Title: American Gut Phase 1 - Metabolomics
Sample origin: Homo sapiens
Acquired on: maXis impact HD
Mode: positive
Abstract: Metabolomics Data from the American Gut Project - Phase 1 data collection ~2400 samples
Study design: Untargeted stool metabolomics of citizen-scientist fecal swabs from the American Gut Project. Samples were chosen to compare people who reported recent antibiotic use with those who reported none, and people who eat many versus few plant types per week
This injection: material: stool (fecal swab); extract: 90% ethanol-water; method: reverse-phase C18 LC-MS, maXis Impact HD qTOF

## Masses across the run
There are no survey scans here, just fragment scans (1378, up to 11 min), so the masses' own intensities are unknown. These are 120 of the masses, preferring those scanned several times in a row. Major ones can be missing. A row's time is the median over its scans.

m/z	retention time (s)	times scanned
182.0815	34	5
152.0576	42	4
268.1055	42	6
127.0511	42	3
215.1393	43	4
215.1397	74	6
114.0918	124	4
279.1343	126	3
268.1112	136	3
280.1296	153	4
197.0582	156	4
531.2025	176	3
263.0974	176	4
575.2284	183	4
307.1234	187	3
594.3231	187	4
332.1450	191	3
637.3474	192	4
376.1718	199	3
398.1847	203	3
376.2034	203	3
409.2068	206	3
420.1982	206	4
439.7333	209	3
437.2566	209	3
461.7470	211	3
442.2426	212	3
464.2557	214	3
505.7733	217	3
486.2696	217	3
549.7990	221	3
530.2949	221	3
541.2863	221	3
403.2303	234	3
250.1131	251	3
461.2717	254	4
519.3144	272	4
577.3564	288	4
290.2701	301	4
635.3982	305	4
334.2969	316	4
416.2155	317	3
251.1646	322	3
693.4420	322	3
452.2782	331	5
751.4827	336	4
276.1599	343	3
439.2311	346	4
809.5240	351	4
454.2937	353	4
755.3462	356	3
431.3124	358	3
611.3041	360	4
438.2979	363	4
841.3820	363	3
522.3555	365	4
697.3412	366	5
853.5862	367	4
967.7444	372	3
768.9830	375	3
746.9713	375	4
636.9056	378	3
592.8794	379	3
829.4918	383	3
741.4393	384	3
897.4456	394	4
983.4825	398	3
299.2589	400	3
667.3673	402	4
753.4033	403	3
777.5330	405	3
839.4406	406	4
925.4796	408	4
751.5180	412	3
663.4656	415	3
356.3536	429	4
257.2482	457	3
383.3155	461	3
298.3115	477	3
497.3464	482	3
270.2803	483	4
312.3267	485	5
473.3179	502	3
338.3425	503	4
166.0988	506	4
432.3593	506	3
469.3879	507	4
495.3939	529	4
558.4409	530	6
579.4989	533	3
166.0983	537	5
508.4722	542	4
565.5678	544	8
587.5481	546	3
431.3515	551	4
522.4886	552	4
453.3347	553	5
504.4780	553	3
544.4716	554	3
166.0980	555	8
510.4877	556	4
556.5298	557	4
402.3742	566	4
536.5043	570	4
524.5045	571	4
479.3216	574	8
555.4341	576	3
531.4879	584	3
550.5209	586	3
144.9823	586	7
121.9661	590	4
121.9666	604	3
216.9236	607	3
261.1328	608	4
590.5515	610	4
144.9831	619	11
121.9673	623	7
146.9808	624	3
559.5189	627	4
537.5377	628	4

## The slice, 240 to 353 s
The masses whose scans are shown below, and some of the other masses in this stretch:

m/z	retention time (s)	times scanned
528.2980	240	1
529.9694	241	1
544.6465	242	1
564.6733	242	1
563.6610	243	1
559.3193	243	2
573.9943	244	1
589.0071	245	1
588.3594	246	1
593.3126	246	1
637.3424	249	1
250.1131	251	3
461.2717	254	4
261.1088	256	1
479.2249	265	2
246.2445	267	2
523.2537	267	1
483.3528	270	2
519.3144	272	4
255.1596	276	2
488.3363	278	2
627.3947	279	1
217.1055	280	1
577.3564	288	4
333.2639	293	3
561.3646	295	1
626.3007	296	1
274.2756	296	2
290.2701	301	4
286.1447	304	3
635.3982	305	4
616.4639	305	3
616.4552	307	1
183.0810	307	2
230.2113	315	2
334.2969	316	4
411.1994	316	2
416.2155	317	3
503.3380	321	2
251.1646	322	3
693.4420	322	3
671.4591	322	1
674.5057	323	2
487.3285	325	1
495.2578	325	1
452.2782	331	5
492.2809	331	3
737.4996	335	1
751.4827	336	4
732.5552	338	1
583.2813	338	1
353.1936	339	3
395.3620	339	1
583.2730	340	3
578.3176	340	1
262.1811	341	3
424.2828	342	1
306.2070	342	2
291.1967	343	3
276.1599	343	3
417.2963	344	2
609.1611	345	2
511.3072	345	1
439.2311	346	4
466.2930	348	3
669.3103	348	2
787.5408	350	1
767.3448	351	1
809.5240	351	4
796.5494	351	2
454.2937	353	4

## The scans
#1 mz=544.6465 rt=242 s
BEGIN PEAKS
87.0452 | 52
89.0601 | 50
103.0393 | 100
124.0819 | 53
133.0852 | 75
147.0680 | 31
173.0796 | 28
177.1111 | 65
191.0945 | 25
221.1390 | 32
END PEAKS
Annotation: Fragments with one fitting formula: 103.0393 C4H7O3+, 89.0601 C4H9O2+. Often a marker: 89.0601 (polyethylene glycol unit); isomers are possible. No formula scored well. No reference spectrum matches.

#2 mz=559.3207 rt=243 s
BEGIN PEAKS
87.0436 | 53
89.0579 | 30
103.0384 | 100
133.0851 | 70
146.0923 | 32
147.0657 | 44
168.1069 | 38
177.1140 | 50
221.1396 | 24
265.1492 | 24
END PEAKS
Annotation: Fragments with one fitting formula: 103.0384 C4H7O3+, 87.0436 C4H7O2+. No formula scored well. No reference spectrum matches.

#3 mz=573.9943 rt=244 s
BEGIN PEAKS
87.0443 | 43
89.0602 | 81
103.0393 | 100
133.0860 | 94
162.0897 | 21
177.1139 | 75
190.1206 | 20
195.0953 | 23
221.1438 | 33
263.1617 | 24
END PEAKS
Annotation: Fragments with one fitting formula: 133.0860 C6H13O3+, 103.0393 C4H7O3+, 89.0602 C4H9O2+, 87.0443 C4H7O2+. Often a marker: 133.0860 (polyethylene glycol unit), 89.0602 (polyethylene glycol unit); isomers are possible. No formula scored well. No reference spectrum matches.

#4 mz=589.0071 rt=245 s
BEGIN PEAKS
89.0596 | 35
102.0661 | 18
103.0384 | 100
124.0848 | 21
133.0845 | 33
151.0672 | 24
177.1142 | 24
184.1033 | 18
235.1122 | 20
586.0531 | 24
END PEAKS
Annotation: Fragments with one fitting formula: 103.0384 C4H7O3+, 89.0596 C4H9O2+. Often a marker: 89.0596 (polyethylene glycol unit); isomers are possible. No formula scored well. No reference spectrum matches.

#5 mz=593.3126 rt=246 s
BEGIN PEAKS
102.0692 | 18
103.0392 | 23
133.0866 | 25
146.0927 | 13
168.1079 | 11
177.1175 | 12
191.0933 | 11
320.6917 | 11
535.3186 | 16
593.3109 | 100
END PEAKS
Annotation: Fragments with one fitting formula: 133.0866 C6H13O3+, 103.0392 C4H7O3+. Often a marker: 133.0866 (polyethylene glycol unit); isomers are possible. No formula scored well. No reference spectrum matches.

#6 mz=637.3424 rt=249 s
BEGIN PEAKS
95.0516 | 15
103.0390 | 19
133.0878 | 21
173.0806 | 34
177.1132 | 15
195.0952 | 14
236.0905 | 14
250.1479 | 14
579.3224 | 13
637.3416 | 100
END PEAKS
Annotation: Fragments with one fitting formula: 103.0390 C4H7O3+. No formula scored well. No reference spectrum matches.

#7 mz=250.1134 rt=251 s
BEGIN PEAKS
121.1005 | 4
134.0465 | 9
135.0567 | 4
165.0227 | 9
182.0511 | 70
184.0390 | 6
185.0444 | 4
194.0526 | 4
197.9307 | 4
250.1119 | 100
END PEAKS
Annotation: Ion formula probably C11H16N5S+. This scan alone may not settle the call.

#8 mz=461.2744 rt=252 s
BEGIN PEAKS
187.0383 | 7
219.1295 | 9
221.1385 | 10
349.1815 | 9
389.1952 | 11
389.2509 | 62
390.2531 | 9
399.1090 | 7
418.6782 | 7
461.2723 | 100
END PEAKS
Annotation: No formula scored well. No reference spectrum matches.

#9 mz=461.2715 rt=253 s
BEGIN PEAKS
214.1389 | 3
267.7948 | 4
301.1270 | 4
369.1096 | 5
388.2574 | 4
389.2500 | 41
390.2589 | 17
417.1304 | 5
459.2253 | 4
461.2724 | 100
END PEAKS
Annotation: No formula scored well. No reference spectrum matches.

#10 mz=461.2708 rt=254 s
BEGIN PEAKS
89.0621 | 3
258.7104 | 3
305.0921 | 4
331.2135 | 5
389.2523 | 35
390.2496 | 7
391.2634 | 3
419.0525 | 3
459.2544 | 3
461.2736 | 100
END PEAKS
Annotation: No formula scored well. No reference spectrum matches.

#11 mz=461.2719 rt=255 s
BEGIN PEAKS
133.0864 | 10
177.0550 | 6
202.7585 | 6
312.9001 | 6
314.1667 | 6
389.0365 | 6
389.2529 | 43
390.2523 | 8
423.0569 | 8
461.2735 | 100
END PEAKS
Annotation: Fragments with one fitting formula: 133.0864 C6H13O3+. Often a marker: 133.0864 (polyethylene glycol unit); isomers are possible. No formula scored well. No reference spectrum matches.

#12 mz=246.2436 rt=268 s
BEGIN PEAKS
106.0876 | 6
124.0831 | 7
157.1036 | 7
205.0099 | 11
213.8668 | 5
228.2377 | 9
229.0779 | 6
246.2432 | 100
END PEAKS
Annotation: Ion formula probably C14H32NO2+. This scan alone may not settle the call.

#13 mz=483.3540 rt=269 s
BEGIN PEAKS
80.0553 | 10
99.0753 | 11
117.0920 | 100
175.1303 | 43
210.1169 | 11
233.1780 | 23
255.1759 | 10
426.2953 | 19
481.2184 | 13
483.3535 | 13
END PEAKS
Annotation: Ion formula probably C24H51O9+.

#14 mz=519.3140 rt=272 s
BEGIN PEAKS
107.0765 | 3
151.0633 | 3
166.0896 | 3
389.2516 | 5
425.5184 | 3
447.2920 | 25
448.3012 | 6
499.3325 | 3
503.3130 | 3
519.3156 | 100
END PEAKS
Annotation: Ion formula probably C24H48NaO10+. Confidence 0.61.

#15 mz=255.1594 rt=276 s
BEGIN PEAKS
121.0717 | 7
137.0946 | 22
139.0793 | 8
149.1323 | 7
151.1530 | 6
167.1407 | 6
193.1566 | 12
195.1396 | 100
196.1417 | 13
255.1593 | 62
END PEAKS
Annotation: Ion formula probably C14H23O4+. This scan alone may not settle the call.

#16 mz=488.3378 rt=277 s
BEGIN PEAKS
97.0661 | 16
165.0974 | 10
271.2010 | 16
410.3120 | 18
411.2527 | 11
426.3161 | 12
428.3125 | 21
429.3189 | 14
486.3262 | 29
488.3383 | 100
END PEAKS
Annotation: Ion formula probably C29H46NO5+.

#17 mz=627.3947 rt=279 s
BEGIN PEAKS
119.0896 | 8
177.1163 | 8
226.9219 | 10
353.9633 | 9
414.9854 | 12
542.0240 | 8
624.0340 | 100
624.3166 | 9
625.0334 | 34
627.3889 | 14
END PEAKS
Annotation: No formula scored well. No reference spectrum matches.

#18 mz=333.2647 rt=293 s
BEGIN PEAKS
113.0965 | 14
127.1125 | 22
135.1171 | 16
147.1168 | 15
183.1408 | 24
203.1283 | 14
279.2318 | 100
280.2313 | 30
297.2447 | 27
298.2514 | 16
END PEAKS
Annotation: Ion formula probably C18H37O5+. Confidence 0.81.
Assigned peaks: m/z 113.0965 C7H13O+; m/z 135.1171 C10H15+; m/z 147.1168 C11H15+; m/z 203.1283 C10H19O4+; m/z 279.2318 C18H31O2+ loss of 3 H2O
Possible structures for C18H36O5 [M+H]+ (probability): Isophloionolic acid, O=C(O)CCCCCCCC(O)C(O)CCCCCCCCO (0.14); something else (0.86)

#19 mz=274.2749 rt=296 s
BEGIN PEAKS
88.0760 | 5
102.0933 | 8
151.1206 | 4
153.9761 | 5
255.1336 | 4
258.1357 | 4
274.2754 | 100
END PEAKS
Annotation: Ion formula probably C16H36NO2+.

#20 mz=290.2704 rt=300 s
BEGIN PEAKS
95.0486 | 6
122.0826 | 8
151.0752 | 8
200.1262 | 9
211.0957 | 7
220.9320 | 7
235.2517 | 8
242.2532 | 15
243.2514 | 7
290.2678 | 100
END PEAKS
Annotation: Ion formula probably C16H36NO3+. This scan alone may not settle the call.

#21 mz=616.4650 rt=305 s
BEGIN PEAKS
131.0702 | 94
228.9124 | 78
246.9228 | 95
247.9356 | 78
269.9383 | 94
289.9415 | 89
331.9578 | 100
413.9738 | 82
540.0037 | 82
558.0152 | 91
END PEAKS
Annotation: Ion formula probably C30H66NO11+. This scan alone may not settle the call. Much of the strong signal is not assigned to this ion.

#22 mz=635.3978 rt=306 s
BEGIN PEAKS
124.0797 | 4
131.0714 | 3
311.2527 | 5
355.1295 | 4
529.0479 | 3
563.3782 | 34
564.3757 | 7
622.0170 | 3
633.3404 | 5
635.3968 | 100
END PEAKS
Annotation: No formula scored well. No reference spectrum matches.

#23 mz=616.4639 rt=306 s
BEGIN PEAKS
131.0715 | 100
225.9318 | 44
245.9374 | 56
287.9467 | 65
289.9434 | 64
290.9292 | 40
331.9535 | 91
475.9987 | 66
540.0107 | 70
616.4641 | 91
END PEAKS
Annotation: Ion formula probably C30H66NO11+. This scan alone may not settle the call. Much of the strong signal is not assigned to this ion.

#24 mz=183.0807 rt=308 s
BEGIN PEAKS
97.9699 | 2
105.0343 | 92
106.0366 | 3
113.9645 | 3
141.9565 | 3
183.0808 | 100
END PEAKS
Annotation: Ion formula C13H11O+; adduct and structure open. This scan alone may not settle the call.

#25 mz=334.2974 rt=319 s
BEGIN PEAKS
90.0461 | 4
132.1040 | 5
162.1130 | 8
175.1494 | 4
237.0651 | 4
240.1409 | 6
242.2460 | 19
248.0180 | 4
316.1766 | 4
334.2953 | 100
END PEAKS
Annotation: Ion formula probably C18H40NO4+. This scan alone may not settle the call.

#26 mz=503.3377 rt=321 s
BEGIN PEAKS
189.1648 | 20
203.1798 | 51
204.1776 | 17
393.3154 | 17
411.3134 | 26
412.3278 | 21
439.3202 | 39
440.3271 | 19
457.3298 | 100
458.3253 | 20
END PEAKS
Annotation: Ion formula C30H47O6+; adduct and structure open. Confidence 0.97.
Assigned peaks: m/z 203.1798 C15H23+; m/z 393.3154 C28H41O+; m/z 439.3202 C29H43O3+ loss of CH2O2 + H2O; m/z 440.3271 C29H44O3+•; m/z 457.3298 C29H45O4+ loss of CH2O2
Possible structures for C30H46O6 [M+H]+ (probability): Medicagenic acid, CC1(C)CCC2(C(=O)O)CCC3(C)C(=CCC4C5(C)CC(O)C(O)C(C)(C(=O)O)C5CCC43C)C2C1 (0.35); CC1CCC2(C(=O)O)CCC3(C(=O)O)C(=CCC4C5(C)CC(O)C(O)C(C)(C)C5CCC43C)C2C1C (0.08); C=C(CO)C1CCC2(C(=O)O)CCC3(C)C(CCC4C5(C)CCC(O)C(C)(C(=O)O)C5CCC43C)C12 (0.04); something else (0.53)

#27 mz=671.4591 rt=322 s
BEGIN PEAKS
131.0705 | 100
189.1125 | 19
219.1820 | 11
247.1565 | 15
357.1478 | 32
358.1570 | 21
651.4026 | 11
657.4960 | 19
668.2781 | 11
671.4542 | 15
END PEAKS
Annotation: Fragments with one fitting formula: 131.0705 C6H11O3+. No formula scored well. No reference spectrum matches.

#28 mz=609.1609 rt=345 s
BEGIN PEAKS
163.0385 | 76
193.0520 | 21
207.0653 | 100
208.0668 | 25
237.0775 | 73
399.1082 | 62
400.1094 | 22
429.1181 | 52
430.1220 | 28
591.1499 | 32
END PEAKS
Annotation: C31H29O13+; most likely C31H28O13 as [M+H]+. No structure assigned. Confidence 0.94.
Assigned peaks: m/z 163.0385 C9H7O3+; m/z 207.0653 C11H11O4+; m/z 399.1082 C21H19O8+; m/z 429.1181 C22H21O9+; m/z 591.1499 C31H27O12+ loss of H2O

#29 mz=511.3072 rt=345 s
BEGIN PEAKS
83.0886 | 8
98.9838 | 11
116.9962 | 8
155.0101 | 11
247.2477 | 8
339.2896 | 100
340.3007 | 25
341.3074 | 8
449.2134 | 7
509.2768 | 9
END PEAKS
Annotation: Ion formula probably C28H47O6S+. This scan alone may not settle the call. Confidence 0.69.
Assigned peaks: m/z 339.2896 C21H39O3+

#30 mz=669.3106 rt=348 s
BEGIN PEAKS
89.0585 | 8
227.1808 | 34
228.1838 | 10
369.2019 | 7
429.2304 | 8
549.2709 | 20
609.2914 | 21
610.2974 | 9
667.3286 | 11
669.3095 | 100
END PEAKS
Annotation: Ion formula probably C31H50NaO14+. This scan alone may not settle the call.

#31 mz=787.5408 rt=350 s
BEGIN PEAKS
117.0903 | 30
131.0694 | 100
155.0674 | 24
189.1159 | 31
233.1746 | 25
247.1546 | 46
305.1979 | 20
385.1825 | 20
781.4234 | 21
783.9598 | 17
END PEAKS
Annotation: Ion formula probably C39H79O15+.

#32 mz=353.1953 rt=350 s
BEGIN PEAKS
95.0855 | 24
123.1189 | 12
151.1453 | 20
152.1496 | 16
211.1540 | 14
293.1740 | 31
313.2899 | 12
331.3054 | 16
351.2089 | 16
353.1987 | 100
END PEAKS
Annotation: Precursor loses C2H4O2 to 293.1740. Fragments with one fitting formula: 95.0855 C7H11+. No formula scored well. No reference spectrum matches.

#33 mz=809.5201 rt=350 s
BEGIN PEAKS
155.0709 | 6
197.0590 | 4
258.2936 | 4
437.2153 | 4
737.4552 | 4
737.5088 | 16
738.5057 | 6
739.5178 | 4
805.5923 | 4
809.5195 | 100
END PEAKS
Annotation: Fragments with one fitting formula: 155.0709 C8H11O3+. No formula scored well. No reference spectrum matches.

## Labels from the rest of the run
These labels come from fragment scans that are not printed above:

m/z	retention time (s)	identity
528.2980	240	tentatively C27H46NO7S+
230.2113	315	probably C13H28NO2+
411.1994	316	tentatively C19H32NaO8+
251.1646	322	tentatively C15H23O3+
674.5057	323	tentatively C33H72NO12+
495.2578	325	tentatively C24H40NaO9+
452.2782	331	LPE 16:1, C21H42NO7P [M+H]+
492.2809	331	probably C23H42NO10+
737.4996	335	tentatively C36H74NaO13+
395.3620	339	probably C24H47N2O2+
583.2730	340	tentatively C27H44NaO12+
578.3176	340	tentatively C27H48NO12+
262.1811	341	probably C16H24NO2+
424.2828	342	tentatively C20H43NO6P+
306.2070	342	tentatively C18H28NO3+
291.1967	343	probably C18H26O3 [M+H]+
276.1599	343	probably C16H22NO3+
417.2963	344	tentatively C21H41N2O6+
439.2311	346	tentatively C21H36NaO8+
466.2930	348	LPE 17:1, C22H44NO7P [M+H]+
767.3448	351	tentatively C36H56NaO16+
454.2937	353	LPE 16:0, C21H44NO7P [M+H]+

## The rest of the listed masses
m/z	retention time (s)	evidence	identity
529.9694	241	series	likely a PEG-type polymer or detergent, one of a series 44.026 Da apart in neutral mass
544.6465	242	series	likely a PEG-type polymer or detergent, one of a series 44.026 Da apart in neutral mass
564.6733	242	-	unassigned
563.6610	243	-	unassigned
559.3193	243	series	likely a PEG-type polymer or detergent, one of a series 44.026 Da apart in neutral mass
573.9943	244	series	likely a PEG-type polymer or detergent, one of a series 44.026 Da apart in neutral mass
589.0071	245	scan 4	unassigned
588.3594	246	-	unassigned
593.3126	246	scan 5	unassigned
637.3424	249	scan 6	unassigned
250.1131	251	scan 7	tentatively C11H16N5S+
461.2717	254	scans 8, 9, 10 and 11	unassigned
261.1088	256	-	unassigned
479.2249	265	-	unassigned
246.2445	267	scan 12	tentatively C14H32NO2+
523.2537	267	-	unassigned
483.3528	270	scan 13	tentatively C24H51O9+
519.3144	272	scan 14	tentatively C24H48NaO10+
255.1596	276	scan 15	tentatively C14H23O4+
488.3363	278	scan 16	tentatively C29H46NO5+
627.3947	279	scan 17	unassigned
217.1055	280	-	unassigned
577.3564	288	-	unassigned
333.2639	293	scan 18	tentatively C18H37O5+
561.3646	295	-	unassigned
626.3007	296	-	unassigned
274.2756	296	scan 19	tentatively C16H36NO2+
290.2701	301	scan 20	tentatively C16H36NO3+
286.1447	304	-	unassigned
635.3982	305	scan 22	unassigned
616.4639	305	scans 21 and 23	tentatively C30H66NO11+ (the spectrum may be mixed)
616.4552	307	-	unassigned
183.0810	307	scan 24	probably C13H11O+
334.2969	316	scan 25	tentatively C18H40NO4+
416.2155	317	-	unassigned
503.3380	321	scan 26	C30H47O6+
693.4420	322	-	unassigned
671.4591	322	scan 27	unassigned
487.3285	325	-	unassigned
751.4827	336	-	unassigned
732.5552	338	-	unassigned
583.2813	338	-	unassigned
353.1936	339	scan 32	unassigned
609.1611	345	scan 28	probably C31H28O13 [M+H]+
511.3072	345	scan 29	tentatively C28H47O6S+
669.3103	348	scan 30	tentatively C31H50NaO14+
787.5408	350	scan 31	tentatively C39H79O15+
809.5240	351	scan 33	unassigned
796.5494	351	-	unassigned